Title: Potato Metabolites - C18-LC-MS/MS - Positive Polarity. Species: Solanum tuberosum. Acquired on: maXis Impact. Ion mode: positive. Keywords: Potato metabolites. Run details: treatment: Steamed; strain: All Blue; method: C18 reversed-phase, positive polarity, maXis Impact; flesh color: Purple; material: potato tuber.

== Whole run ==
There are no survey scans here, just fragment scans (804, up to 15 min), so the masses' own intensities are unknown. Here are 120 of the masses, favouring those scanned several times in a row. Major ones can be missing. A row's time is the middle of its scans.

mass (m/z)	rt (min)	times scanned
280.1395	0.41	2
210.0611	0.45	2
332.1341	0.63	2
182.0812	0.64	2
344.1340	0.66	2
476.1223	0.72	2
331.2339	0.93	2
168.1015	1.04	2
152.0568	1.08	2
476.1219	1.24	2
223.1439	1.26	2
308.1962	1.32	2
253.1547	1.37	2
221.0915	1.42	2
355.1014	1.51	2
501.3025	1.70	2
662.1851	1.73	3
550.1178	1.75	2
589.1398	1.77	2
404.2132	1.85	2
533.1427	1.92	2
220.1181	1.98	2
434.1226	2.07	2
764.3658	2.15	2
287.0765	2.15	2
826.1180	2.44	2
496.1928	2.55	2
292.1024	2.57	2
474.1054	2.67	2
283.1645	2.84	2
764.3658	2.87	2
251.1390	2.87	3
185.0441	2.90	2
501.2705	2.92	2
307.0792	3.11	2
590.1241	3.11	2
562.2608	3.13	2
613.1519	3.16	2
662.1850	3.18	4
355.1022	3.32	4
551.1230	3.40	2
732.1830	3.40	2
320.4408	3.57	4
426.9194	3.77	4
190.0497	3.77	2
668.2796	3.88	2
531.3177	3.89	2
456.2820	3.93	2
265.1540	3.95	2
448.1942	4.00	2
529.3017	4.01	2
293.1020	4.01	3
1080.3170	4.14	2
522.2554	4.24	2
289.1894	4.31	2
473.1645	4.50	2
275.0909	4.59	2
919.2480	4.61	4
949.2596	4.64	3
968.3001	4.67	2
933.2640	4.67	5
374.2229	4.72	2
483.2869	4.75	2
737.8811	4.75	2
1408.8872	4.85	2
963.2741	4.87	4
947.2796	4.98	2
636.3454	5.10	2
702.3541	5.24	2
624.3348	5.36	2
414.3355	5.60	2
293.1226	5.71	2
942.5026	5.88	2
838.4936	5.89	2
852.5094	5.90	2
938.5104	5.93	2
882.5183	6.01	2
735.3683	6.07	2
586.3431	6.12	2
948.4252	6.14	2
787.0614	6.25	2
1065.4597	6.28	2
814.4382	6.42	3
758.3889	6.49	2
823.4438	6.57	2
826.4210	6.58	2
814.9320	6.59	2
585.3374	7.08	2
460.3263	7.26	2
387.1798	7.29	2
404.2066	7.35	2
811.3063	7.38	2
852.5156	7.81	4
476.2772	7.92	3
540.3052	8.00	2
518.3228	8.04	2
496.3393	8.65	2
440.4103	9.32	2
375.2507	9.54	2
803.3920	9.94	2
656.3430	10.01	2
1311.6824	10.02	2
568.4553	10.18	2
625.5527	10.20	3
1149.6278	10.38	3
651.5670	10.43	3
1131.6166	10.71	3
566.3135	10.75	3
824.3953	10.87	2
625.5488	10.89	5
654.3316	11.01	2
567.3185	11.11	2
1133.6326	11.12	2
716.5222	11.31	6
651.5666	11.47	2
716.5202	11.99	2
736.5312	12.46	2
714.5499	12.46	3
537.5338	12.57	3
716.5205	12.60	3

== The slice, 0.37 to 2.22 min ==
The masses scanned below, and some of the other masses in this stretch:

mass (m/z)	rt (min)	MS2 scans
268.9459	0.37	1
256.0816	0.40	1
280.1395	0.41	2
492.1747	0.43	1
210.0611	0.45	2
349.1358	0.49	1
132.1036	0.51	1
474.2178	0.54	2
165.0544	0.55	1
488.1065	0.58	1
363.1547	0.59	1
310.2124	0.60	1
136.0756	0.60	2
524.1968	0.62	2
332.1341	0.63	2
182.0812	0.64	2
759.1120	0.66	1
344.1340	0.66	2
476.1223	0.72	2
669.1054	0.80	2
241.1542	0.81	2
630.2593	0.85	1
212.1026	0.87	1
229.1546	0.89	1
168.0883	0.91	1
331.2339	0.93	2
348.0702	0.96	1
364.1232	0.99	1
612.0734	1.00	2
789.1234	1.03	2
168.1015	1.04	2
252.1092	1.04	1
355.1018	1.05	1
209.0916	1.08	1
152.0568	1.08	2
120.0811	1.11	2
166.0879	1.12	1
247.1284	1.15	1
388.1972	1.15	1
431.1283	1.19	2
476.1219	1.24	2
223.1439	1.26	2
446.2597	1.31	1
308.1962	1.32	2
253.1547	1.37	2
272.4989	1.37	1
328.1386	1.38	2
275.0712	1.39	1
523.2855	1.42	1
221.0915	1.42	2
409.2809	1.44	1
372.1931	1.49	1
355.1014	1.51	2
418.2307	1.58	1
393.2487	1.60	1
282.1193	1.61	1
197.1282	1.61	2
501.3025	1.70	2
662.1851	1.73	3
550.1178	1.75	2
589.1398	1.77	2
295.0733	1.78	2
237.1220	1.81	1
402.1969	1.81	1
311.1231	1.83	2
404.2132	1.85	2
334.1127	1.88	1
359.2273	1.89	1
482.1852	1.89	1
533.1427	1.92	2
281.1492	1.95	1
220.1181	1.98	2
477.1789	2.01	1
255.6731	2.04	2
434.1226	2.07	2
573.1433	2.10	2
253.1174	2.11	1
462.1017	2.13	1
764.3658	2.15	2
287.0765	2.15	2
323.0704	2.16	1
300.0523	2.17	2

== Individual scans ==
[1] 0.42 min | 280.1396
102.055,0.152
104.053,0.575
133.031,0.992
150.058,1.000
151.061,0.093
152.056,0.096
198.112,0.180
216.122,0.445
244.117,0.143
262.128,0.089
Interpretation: Tentative composition C11H22NO7+. Some main peaks are unassigned, so the spectrum may be mixed.

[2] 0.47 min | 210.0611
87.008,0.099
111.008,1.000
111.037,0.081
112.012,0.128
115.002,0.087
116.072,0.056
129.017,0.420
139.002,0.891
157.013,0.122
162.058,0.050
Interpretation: Likely Citric acid, O=C(O)CC(O)(CC(=O)O)C(=O)O (C6H8O7, [M+NH4]+). Class: Carboxylic acids and derivatives.
Structure candidates for C6H8O7 [M+NH4]+, most likely first: 0.77 Citric acid, O=C(O)CC(O)(CC(=O)O)C(=O)O; 0.23 other
Peak assignments: 157.013 C6H5O5+ (loss of 2 H2O + NH3); 129.017 C5H5O4+; 115.002 C4H3O4+; 111.008 C5H3O3+; 87.008 C3H3O3+ (loss of C3H9NO4)

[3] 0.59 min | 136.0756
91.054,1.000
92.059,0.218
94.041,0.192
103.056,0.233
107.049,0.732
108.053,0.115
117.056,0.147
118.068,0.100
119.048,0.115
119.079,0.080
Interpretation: Ion formula C8H10NO+; adduct and structure open. This scan alone may not settle the call.
Peak assignments: 119.048 C8H7O+ (loss of NH3); 107.049 C7H7O+ (loss of CH3N); 91.054 C7H7+ (loss of CH3NO)

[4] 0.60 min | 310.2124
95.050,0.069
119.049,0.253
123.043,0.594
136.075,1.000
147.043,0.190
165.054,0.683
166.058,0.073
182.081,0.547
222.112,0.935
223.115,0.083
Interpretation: Tentative composition C16H28N3O3+.
Structure candidates for C16H27N3O3 [M+H]+, most likely first: 0.38 NCCCNCCCCNC(=O)CCc1ccc(O)c(O)c1; 0.13 NCCCCNCCCNC(=O)CCc1ccc(O)c(O)c1; 0.49 other
Peak assignments: 222.112 C12H16NO3+ (loss of C4H12N2); 182.081 C9H12NO3+ (loss of C7H16N2); 165.054 C9H9O3+ (loss of C7H19N3); 147.043 C9H7O2+; 136.075 C8H10NO+ (loss of C8H18N2O2); 123.043 C7H7O2+ (loss of C9H21N3O); 119.049 C8H7O+ (loss of C8H21N3O2); 95.050 C6H7O+

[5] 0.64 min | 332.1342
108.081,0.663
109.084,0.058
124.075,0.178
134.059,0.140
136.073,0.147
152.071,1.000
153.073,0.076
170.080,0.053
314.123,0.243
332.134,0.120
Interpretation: [M+H]+ of C14H21NO8; a weak lead is Pyridoxine + O-Hex, Cc1ncc(COC2OC(CO)C(O)C(O)C2O)c(CO)c1O or something close to it. Class: Pyridines and derivatives.
Structure candidates for C14H21NO8 [M+H]+, most likely first: 0.24 Pyridoxine + O-Hex, Cc1ncc(COC2OC(CO)C(O)C(O)C2O)c(CO)c1O; 0.06 Cc1ncc(COCC2OC(O)C(O)C(O)C2O)c(CO)c1O; 0.04 Cc1ncc(COC2(CO)OC(CO)C(O)C2O)c(CO)c1O; 0.66 other
Peak assignments: 332.134 C14H22NO8+ precursor; 314.123 C14H20NO7+ (loss of H2O); 170.080 C8H12NO3+ (loss of C6H10O5); 152.071 C8H10NO2+ (loss of C6H12O6); 134.059 C8H8NO+ (loss of C6H14O7); 124.075 C7H10NO+; 108.081 C7H10N+

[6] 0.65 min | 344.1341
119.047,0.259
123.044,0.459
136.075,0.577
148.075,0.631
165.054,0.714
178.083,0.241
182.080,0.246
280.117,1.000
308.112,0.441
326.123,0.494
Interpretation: Likely N-Fructosyl tyrosine, O=C(O)C(Cc1ccc(O)cc1)NCC1(O)OC(CO)C(O)C1O or a close isomer (C15H21NO8, [M+H]+). Class: Carboxylic acids and derivatives.
Structure candidates for C15H21NO8 [M+H]+, most likely first: 0.16 N-(1-deoxy-fructopyranos-1-yl)-tyrosine betaine, O=C(O)C(Cc1ccc(O)cc1)NCC1(O)OCC(O)C(O)C1O; 0.16 N-Fructosyl tyrosine, O=C(O)C(Cc1ccc(O)cc1)NCC1(O)OC(CO)C(O)C1O; 0.04 O=C(O)C(Cc1ccc(O)cc1)NCC(=O)C(O)C(O)C(O)CO; 0.64 other
Peak assignments: 326.123 C15H20NO7+ (loss of H2O); 308.112 C15H18NO6+ (loss of 2 H2O); 280.117 C14H18NO5+ (loss of CH2O2 + H2O); 182.080 C9H12NO3+ (loss of C6H10O5); 165.054 C9H9O3+ (loss of C6H13NO5); 148.075 C9H10NO+ (loss of C6H12O7); 136.075 C8H10NO+; 123.044 C7H7O2+

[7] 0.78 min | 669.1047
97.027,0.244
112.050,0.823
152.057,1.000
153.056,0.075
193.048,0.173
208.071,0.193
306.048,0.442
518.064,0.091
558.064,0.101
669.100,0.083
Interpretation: Tentative composition C19H27N8O15P2+.
Structure candidates for C19H26N8O15P2 [M+H]+, most likely first: 0.14 Nc1ccn(C2OC(COP(=O)(O)OC3C(O)C(COP(=O)(O)O)OC3n3cnc4c(=O)[nH]c(N)nc43)C(O)C2O)c(=O)n1; 0.09 Nc1ccn(C2OC(COP(=O)(O)O)C(OP(=O)(O)OCC3OC(n4cnc5c(=O)[nH]c(N)nc54)C(O)C3O)C2O)c(=O)n1; 0.08 Nc1ccn(C2OC(COP(=O)(O)OC3C(COP(=O)(O)O)OC(n4cnc5c(O)nc(N)nc54)C3O)C(O)C2O)c(=O)n1; 0.06 Nc1ccn(C2OC(CO)C(OP(=O)(O)OCC3OC(n4cnc5c(=O)[nH]c(N)nc54)C(O)C3OP(=O)(O)O)C2O)c(=O)n1; 0.05 Nc1ccn(C2OC(COP(=O)(O)OP(=O)(O)OCC3OC(n4cnc5c(=O)[nH]c(N)nc54)C(O)C3O)C(O)C2O)c(=O)n1; 0.58 other
Peak assignments: 669.100 C19H27N8O15P2+ precursor; 112.050 C4H6N3O+; 97.027 C5H5O2+

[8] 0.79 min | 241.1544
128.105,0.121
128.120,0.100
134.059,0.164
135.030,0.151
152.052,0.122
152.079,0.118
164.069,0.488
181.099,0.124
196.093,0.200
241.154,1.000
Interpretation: Tentative composition C12H21N2O3+. This scan alone may not settle the call.

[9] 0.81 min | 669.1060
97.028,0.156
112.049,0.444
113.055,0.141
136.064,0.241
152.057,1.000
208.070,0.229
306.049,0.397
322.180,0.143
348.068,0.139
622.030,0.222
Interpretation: Tentative composition C19H27N8O15P2+.
Structure candidates for C19H26N8O15P2 [M+H]+, most likely first: 0.14 Nc1ccn(C2OC(COP(=O)(O)OC3C(COP(=O)(O)O)OC(n4cnc5c(O)nc(N)nc54)C3O)C(O)C2O)c(=O)n1; 0.09 Nc1ccn(C2OC(COP(=O)(O)OC3C(O)C(COP(=O)(O)O)OC3n3cnc4c(=O)[nH]c(N)nc43)C(O)C2O)c(=O)n1; 0.06 Nc1ccn(C2OC(COP(=O)(O)O)C(OP(=O)(O)OCC3OC(n4cnc5c(=O)[nH]c(N)nc54)C(O)C3O)C2O)c(=O)n1; 0.06 Nc1ccn(C2OC(COP(=O)(O)OP(=O)(O)OCC3OC(n4cnc5c(=O)[nH]c(N)nc54)C(O)C3O)C(O)C2O)c(=O)n1; 0.65 other
Peak assignments: 112.049 C4H6N3O+; 97.028 C5H5O2+

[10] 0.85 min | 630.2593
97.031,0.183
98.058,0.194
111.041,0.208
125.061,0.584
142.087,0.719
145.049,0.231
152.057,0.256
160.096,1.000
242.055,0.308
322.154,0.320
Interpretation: Tentative composition C25H44NO17+. This scan alone may not settle the call.
Peak assignments: 160.096 C7H14NO3+; 145.049 C6H9O4+

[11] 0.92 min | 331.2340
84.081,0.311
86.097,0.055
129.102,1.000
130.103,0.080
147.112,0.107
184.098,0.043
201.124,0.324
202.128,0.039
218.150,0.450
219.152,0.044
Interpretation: [M+H]+ of C15H30N4O4; a weak lead is Lys-Leu-Ala, CC(C)CC(NC(=O)C(N)CCCCN)C(=O)NC(C)C(=O)O or something close to it.
Peak assignments: 218.150 C9H20N3O3+ (loss of C6H11NO); 201.124 C9H17N2O3+ (loss of C6H14N2O); 147.112 C6H15N2O2+ (loss of C9H16N2O2); 86.097 C5H12N+; 84.081 C5H10N+

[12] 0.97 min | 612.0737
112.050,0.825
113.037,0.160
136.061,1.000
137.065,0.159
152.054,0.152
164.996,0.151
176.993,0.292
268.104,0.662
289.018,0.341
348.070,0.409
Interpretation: Tentative composition C18H24N5O15P2+. This ion alone may not settle the call.
Peak assignments: 112.050 C4H6N3O+

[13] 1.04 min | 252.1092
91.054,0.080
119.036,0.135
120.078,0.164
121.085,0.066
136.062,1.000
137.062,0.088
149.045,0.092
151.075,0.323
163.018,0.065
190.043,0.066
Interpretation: Ion C10H14N5O3+, likely [M+H]+ of C10H13N5O3; structure open.
Structure candidates for C10H13N5O3 [M+H]+, most likely first: 0.09 Oxetanocin A, Nc1ncnc2c1ncn2C1OC(CO)C1CO; 0.05 cordycepin, Nc1ncnc2c1ncn2C1OC(CO)CC1O; 0.04 5'-deoxyadenosine, CC1OC(n2cnc3c(N)ncnc32)C(O)C1O; 0.82 other
Peak assignments: 149.045 C6H5N4O+ (loss of C4H9NO2); 136.062 C5H6N5+ (loss of C5H8O3); 119.036 C5H3N4+ (loss of C5H11NO3); 91.054 C7H7+ (loss of C3H7N5O3)

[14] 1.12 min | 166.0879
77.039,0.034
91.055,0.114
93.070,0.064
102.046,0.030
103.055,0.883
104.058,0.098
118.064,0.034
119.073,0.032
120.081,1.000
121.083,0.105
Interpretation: [M+H]+ of C9H11NO2; a weak lead is Phenylalanine, NC(Cc1ccccc1)C(=O)O or something close to it.
Structure candidates for C9H11NO2 [M+H]+, most likely first: 0.36 Phenylalanine, NC(Cc1ccccc1)C(=O)O; 0.64 other
Peak assignments: 120.081 C8H10N+ (loss of CH2O2); 103.055 C8H7+ (loss of CH5NO2); 93.070 C7H9+ (loss of C2H3NO2); 91.055 C7H7+ (loss of C2H5NO2)

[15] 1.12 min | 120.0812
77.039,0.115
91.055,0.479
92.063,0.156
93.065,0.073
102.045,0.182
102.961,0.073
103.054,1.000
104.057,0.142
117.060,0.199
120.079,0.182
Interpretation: Ion formula C8H10N+; adduct and structure open. This scan alone may not settle the call.
Peak assignments: 103.054 C8H7+ (loss of NH3); 91.055 C7H7+ (loss of CH3N); 77.039 C6H5+ (loss of C2H5N)

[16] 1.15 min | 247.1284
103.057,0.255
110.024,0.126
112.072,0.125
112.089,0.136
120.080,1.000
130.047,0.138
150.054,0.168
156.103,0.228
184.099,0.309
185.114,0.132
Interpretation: Tentative composition C10H19N2O5+. This scan alone may not settle the call.
Structure candidates for C10H18N2O5 [M+H]+, most likely first: 0.09 2-amino-5-[[(1S)-1-carboxybutyl]amino]-5-oxopentanoic acid, CCCC(NC(=O)CCC(N)C(=O)O)C(=O)O; 0.09 gamma-glutamylvaline, CC(C)C(NC(=O)CCC(N)C(=O)O)C(=O)O; 0.04 2,6-diamino-7-methyl-5-oxononanedioic acid, CC(CC(=O)O)C(N)C(=O)CCC(N)C(=O)O; 0.78 other
Peak assignments: 156.103 C8H14NO2+ (loss of C2H5NO3); 150.054 C8H8NO2+; 120.080 C8H10N+; 110.024 C5H4NO2+

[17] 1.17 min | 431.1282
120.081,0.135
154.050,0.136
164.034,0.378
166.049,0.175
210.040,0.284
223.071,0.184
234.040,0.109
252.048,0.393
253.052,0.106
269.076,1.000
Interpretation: Precursor loses C6H10O5 to 269.076. Small ions: 120.081 C8H10N+. No confident formula. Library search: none.

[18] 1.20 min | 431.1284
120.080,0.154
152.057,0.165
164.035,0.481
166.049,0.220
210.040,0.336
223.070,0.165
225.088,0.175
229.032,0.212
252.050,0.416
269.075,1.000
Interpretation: Precursor loses C6H10O5 to 269.075. Small ions: 120.080 C8H10N+. Possible markers: 120.080 (phenylalanine immonium). No confident formula. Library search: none.

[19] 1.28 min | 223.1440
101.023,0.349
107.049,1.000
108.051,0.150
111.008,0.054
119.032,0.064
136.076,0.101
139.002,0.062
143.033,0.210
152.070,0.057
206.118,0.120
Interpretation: Ion formula C12H19N2O2+; adduct and structure open. This scan alone may not settle the call.
Peak assignments: 206.118 C12H16NO2+ (loss of NH3); 152.070 C8H10NO2+ (loss of C4H9N); 136.076 C8H10NO+ (loss of C4H9NO); 107.049 C7H7O+ (loss of C5H12N2O)

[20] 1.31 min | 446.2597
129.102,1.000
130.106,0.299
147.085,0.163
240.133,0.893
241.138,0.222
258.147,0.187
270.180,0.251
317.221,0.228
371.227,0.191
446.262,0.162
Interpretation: Precursor loses C2H5NO2 to 371.227. No confident formula. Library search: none.

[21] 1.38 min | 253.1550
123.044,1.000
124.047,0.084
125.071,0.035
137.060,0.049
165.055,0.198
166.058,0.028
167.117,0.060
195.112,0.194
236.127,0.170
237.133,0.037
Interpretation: Likely N-(4-aminobutyl)-3-(3,4-dihydroxyphenyl)propanimidic acid, NCCCCNC(=O)CCc1ccc(O)c(O)c1 (C13H20N2O3, [M+H]+). Class: Phenols.
Structure candidates for C13H20N2O3 [M+H]+, most likely first: 0.72 N-(4-aminobutyl)-3-(3,4-dihydroxyphenyl)propanimidic acid, NCCCCNC(=O)CCc1ccc(O)c(O)c1; 0.28 other
Peak assignments: 236.127 C13H18NO3+ (loss of NH3); 195.112 C10H15N2O2+ (loss of C3H6O); 167.117 C9H15N2O+ (loss of C4H6O2); 165.055 C9H9O3+ from *C(=O)CCc1ccc(O)c(O)c1; 137.060 C8H9O2+ from *CCc1ccc(O)c(O)c1; 123.044 C7H7O2+ from *Cc1ccc(O)c(O)c1

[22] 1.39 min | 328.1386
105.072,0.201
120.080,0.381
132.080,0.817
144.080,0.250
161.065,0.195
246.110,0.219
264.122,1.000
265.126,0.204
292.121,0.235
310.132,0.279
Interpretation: Ion C15H22NO7+, likely [M+H]+ of C15H21NO7; structure open.

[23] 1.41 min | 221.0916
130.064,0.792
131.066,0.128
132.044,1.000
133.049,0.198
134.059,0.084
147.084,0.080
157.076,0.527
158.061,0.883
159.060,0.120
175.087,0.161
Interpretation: Ion C11H13N2O3+, likely [M+H]+ of C11H12N2O3; structure open. Class: Indoles and derivatives. This scan alone may not settle the call.
Structure candidates for C11H12N2O3 [M+H]+, most likely first: 0.35 Oxindolylalanine, NC(CC1C(=O)Nc2ccccc21)C(=O)O; 0.05 2-amino-3-(3-hydroxyindol-3-yl)propanoic acid, NC(CC1(O)C=Nc2ccccc21)C(=O)O; 0.04 2-(3-amino-2-oxo-3,4-dihydro-1H-quinolin-4-yl)acetic acid, NC1C(=O)Nc2ccccc2C1CC(=O)O; 0.56 other
Peak assignments: 175.087 C10H11N2O+ (loss of CH2O2); 157.076 C10H9N2+ (loss of CH2O2 + H2O); 134.059 C8H8NO+ (loss of C3H5NO2); 132.044 C8H6NO+ (loss of C3H7NO2); 130.064 C9H8N+ (loss of C2H5NO3)

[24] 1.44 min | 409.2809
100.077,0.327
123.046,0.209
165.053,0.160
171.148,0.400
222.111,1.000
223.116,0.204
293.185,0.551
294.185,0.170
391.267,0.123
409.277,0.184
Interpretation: Ion C21H37N4O4+, likely [M+H]+ of C21H36N4O4; structure open. Class: Phenols. This scan alone may not settle the call.
Structure candidates for C21H36N4O4 [M+H]+, most likely first: 0.16 CC(=O)NCCCNCCCCNCCCNC(=O)CCc1ccc(O)c(O)c1 (in silico); 0.84 other
Peak assignments: 409.277 C21H37N4O4+ precursor; 391.267 C21H35N4O3+ (loss of H2O); 293.185 C16H25N2O3+ (loss of C5H12N2O); 222.111 C12H16NO3+ (loss of C9H21N3O); 171.148 C9H19N2O+

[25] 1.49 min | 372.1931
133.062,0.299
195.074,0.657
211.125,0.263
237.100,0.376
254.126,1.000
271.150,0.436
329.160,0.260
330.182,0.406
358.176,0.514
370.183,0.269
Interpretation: Precursor loses C2H2O to 330.182. No confident formula. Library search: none.

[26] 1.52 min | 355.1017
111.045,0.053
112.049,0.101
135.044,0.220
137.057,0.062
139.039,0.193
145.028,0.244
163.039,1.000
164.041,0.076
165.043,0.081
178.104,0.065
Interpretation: Ion C16H19O9+, likely [M+H]+ of C16H18O9; structure open.
Peak assignments: 163.039 C9H7O3+ (loss of C7H12O6); 145.028 C9H5O2+; 139.039 C7H7O3+; 135.044 C8H7O2+; 111.045 C6H7O2+

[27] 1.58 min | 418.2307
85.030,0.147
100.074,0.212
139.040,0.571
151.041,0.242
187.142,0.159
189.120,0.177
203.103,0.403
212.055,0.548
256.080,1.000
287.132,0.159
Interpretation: No confident formula. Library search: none.

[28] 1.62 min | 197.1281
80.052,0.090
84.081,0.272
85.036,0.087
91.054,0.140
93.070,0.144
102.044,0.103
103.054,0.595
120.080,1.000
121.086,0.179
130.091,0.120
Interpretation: Ion C10H17N2O2+, likely [M+H]+ of C10H16N2O2; structure open. This scan alone may not settle the call.
Peak assignments: 120.080 C8H10N+ (loss of C2H7NO2); 103.054 C8H7+; 93.070 C7H9+ (loss of C3H8N2O2); 91.054 C7H7+ (loss of C3H10N2O2); 84.081 C5H10N+ (loss of C5H7NO2)

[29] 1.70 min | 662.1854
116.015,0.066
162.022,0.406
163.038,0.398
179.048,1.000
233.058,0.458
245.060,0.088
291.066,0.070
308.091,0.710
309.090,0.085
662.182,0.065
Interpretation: Ion C26H36N3O15S+, likely [M+H]+ of C26H35N3O15S; structure open. Class: Carboxylic acids and derivatives.
Peak assignments: 662.182 C26H36N3O15S+ precursor; 163.038 C9H7O3+; 162.022 C5H8NO3S+; 116.015 C4H6NOS+

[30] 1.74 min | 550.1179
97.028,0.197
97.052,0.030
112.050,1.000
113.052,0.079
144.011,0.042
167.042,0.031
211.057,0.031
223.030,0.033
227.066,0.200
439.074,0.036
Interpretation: [M+H]+ of C18H24N5O13P; a weak lead is Nc1ccn(C2OC(COP(=O)(O)OC3C(O)C(CO)OC3n3ccc(=O)[nH]c3=O)C(O)C2O)c(=O)n1 or something close to it. Class: Pyrimidine nucleotides.
Peak assignments: 112.050 C4H6N3O+; 97.028 C5H5O2+

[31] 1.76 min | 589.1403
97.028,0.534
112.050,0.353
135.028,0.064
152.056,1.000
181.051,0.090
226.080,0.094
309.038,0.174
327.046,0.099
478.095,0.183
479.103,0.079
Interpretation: [M+H]+ of C19H25N8O12P; a weak lead is Nc1ccn(C2OC(COP(=O)(O)OC3C(CO)OC(n4cnc5c(=O)[nH]c(N)nc54)C3O)C(O)C2O)c(=O)n1 or something close to it.
Structure candidates for C19H25N8O12P [M+H]+, most likely first: 0.14 Nc1ccn(C2OC(COP(=O)(O)OC3C(CO)OC(n4cnc5c(=O)[nH]c(N)nc54)C3O)C(O)C2O)c(=O)n1; 0.12 N=c1ccn(C2OC(CO)C(O)C2OP(=O)(O)OCC2OC(n3cnc4c(O)nc(=N)[nH]c43)C(O)C2O)c(O)n1; 0.06 Nc1ccn(C2OC(CO)C(OP(=O)(O)OCC3OC(n4cnc5c(=O)[nH]c(N)nc54)C(O)C3O)C2O)c(=O)n1; 0.68 other
Peak assignments: 135.028 C4H7O5+; 112.050 C4H6N3O+; 97.028 C5H5O2+

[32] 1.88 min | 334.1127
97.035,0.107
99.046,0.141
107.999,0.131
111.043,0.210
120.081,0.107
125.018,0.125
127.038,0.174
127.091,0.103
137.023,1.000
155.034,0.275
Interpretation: Small ions: 120.081 C8H10N+. No confident formula. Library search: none.

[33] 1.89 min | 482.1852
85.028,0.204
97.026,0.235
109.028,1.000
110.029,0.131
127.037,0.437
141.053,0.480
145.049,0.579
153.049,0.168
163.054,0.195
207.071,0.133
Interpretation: Small ions: 85.028 C4H5O2+. No confident formula. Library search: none.

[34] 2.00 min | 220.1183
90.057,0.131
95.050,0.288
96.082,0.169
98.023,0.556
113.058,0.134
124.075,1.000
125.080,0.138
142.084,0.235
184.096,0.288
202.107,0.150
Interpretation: Likely pantothenic acid, CC(C)(CO)C(O)C(=O)NCCC(=O)O (C9H17NO5, [M+H]+). Class: Organooxygen compounds.
Structure candidates for C9H17NO5 [M+H]+, most likely first: 0.90 pantothenic acid, CC(C)(CO)C(O)C(=O)NCCC(=O)O; 0.10 other
Peak assignments: 202.107 C9H16NO4+ (loss of H2O); 184.096 C9H14NO3+ (loss of 2 H2O); 124.075 C7H10NO+; 113.058 C6H9O2+ (loss of C3H9NO3); 98.023 C4H4NO2+; 95.050 C6H7O+

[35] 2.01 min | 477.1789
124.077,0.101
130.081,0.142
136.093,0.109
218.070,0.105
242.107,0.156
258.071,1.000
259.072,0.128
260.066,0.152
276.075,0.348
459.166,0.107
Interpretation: Precursor loses H2O to 459.166. Small ions: 124.077 C7H10NO+. Candidate ion formulas, none certain: C22H29N4O6S+ 0.11. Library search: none.

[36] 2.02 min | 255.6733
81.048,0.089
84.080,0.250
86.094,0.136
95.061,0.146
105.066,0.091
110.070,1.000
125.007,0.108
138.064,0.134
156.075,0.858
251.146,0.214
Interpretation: No confident formula. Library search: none.

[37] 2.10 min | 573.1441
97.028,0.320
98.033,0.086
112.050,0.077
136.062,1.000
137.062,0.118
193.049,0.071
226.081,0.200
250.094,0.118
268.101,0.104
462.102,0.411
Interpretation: Ion C19H26N8O11P+, likely [M+H]+ of C19H25N8O11P; structure open. Class: Pyrimidine nucleotides.
Structure candidates for C19H25N8O11P [M+H]+, most likely first: 0.17 Nc1ccn(C2OC(COP(=O)(O)OC3C(CO)OC(n4cnc5c(N)ncnc54)C3O)C(O)C2O)c(=O)n1; 0.15 Nc1ccn(C2OC(COP(=O)(O)OC3C(O)C(CO)OC3n3cnc4c(N)ncnc43)C(O)C2O)c(=O)n1; 0.13 Nc1ccn(C2OC(CO)C(O)C2OP(=O)(O)OCC2OC(n3cnc4c(N)ncnc43)C(O)C2O)c(=O)n1; 0.05 CpA, Nc1ccn(C2OC(CO)C(OP(=O)(O)OCC3OC(n4cnc5c(N)ncnc54)C(O)C3O)C2O)c(=O)n1; 0.50 other
Peak assignments: 112.050 C4H6N3O+; 97.028 C5H5O2+

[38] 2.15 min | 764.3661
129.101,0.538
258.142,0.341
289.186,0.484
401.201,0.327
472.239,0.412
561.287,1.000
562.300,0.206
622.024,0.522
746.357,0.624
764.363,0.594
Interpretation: [M+H]+ of C31H53N7O15; a weak lead is CC(=O)NC1C(O)OC(CO)C(O)C1OC(C)C(=O)NC(C)C(=O)NC(CCC(=O)NC(CCCCN)C(=O)NC(C)C(=O)NC(C)C(=O)O)C(=O)O or something close to it. Class: Polypeptides.
Peak assignments: 764.363 C31H54N7O15+ precursor; 746.357 C31H52N7O14+ (loss of H2O); 561.287 C23H41N6O10+; 289.186 C12H25N4O4+

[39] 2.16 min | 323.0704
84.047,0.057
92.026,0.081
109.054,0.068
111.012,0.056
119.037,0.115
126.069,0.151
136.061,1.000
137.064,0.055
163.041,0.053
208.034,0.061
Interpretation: Tentative composition C13H16NaO8+. This ion alone may not settle the call. Some main peaks are unassigned, so the spectrum may be mixed.

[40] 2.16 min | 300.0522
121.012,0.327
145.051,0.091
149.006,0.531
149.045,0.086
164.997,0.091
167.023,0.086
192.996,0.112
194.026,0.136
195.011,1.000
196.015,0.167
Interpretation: Candidate ion formulas, none certain: C12H14NO6S+ 0.18. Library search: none.

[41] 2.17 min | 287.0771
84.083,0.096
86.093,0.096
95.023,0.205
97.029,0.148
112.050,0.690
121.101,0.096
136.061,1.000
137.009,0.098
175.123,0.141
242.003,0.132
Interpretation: Candidate ion formulas, none certain: C13H11N4O4+ 0.18. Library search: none.

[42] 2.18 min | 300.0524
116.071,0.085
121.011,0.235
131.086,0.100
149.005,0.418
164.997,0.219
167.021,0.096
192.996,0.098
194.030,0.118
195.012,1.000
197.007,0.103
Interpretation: Small ions: 131.086 C10H11+, 116.071 C5H10NO2+. No confident formula. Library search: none.

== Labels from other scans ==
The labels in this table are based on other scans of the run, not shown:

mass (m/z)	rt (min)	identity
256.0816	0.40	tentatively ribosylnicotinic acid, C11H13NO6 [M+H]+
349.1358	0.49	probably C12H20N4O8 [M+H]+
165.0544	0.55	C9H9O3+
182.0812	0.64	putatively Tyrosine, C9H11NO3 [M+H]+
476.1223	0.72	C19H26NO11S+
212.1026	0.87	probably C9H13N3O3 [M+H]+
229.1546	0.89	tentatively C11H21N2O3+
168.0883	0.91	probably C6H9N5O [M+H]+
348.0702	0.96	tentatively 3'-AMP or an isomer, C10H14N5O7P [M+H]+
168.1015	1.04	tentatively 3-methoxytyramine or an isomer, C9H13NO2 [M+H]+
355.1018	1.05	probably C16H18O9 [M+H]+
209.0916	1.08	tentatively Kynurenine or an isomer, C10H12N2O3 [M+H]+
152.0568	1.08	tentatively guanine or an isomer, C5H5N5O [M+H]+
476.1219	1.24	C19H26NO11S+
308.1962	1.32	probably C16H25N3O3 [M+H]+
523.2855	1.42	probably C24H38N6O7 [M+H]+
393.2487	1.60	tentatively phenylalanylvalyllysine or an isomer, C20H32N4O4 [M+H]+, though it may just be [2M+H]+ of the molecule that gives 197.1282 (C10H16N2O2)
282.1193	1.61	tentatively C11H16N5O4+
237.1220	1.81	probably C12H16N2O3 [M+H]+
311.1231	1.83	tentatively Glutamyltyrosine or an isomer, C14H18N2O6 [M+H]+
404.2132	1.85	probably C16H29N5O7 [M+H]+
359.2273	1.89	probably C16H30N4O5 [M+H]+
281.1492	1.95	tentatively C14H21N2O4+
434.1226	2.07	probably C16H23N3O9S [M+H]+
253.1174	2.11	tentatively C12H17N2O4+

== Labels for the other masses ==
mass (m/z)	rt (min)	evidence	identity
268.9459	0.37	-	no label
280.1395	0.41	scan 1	tentatively C11H22NO7+ (the spectrum may be mixed)
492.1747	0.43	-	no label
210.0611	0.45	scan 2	likely Citric acid, C6H8O7 [M+NH4]+
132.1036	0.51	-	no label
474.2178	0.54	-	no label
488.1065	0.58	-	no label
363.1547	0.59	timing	probably [2M+H]+ of the molecule that gives 182.0812 (putatively Tyrosine)
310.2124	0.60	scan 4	tentatively C16H28N3O3+
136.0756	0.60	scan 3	probably C8H10NO+
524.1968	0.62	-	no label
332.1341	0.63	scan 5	tentatively Pyridoxine + O-Hex or an isomer, C14H21NO8 [M+H]+
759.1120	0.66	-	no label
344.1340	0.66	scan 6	likely N-Fructosyl tyrosine or an isomer, C15H21NO8 [M+H]+
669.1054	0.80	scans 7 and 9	tentatively C19H27N8O15P2+
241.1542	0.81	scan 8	tentatively C12H21N2O3+
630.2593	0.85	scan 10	tentatively C25H44NO17+
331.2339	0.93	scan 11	tentatively Lys-Leu-Ala or an isomer, C15H30N4O4 [M+H]+
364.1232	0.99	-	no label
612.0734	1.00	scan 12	tentatively C18H24N5O15P2+
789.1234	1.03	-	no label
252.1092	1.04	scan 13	probably C10H13N5O3 [M+H]+
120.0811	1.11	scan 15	probably C8H10N+
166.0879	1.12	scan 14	tentatively Phenylalanine or an isomer, C9H11NO2 [M+H]+
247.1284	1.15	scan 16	tentatively C10H19N2O5+
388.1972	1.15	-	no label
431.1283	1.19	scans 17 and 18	no label
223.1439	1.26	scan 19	probably C12H19N2O2+
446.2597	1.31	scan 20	no label
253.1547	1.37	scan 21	likely N-(4-aminobutyl)-3-(3,4-dihydroxyphenyl)propanimidic acid, C13H20N2O3 [M+H]+
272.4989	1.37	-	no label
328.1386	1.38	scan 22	probably C15H21NO7 [M+H]+
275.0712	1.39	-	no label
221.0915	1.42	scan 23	probably C11H12N2O3 [M+H]+
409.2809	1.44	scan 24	probably C21H36N4O4 [M+H]+
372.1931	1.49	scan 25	no label
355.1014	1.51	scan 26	probably C16H18O9 [M+H]+
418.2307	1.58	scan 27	no label
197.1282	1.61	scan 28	probably C10H16N2O2 [M+H]+
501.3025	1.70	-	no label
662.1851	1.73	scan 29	probably C26H35N3O15S [M+H]+
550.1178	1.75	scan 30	tentatively Nc1ccn(C2OC(COP(=O)(O)OC3C(O)C(CO)OC3n3ccc(=O)[nH]c3=O)C(O)C2O)c(=O)n1 or an isomer, C18H24N5O13P [M+H]+
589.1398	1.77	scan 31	tentatively Nc1ccn(C2OC(COP(=O)(O)OC3C(CO)OC(n4cnc5c(=O)[nH]c(N)nc54)C3O)C(O)C2O)c(=O)n1 or an isomer, C19H25N8O12P [M+H]+
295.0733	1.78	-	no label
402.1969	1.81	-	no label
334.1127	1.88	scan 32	no label
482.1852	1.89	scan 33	no label
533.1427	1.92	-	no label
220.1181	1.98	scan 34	likely pantothenic acid, C9H17NO5 [M+H]+
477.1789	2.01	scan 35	no label
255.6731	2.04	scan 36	no label
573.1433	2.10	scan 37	probably C19H25N8O11P [M+H]+
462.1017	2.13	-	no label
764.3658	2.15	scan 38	tentatively CC(=O)NC1C(O)OC(CO)C(O)C1OC(C)C(=O)NC(C)C(=O)NC(CCC(=O)NC(CCCCN)C(=O)NC(C)C(=O)NC(C)C(=O)O)C(=O)O or an isomer, C31H53N7O15 [M+H]+
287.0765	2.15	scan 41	no label
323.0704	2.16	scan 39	tentatively C13H16NaO8+ (the spectrum may be mixed)
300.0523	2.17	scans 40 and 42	no label

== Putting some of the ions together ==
- At 0.64 min, 2 masses probably come from one molecule, putatively Tyrosine (C9H11NO3): 182.0812 [M+H]+ and 363.1547 [2M+H]+.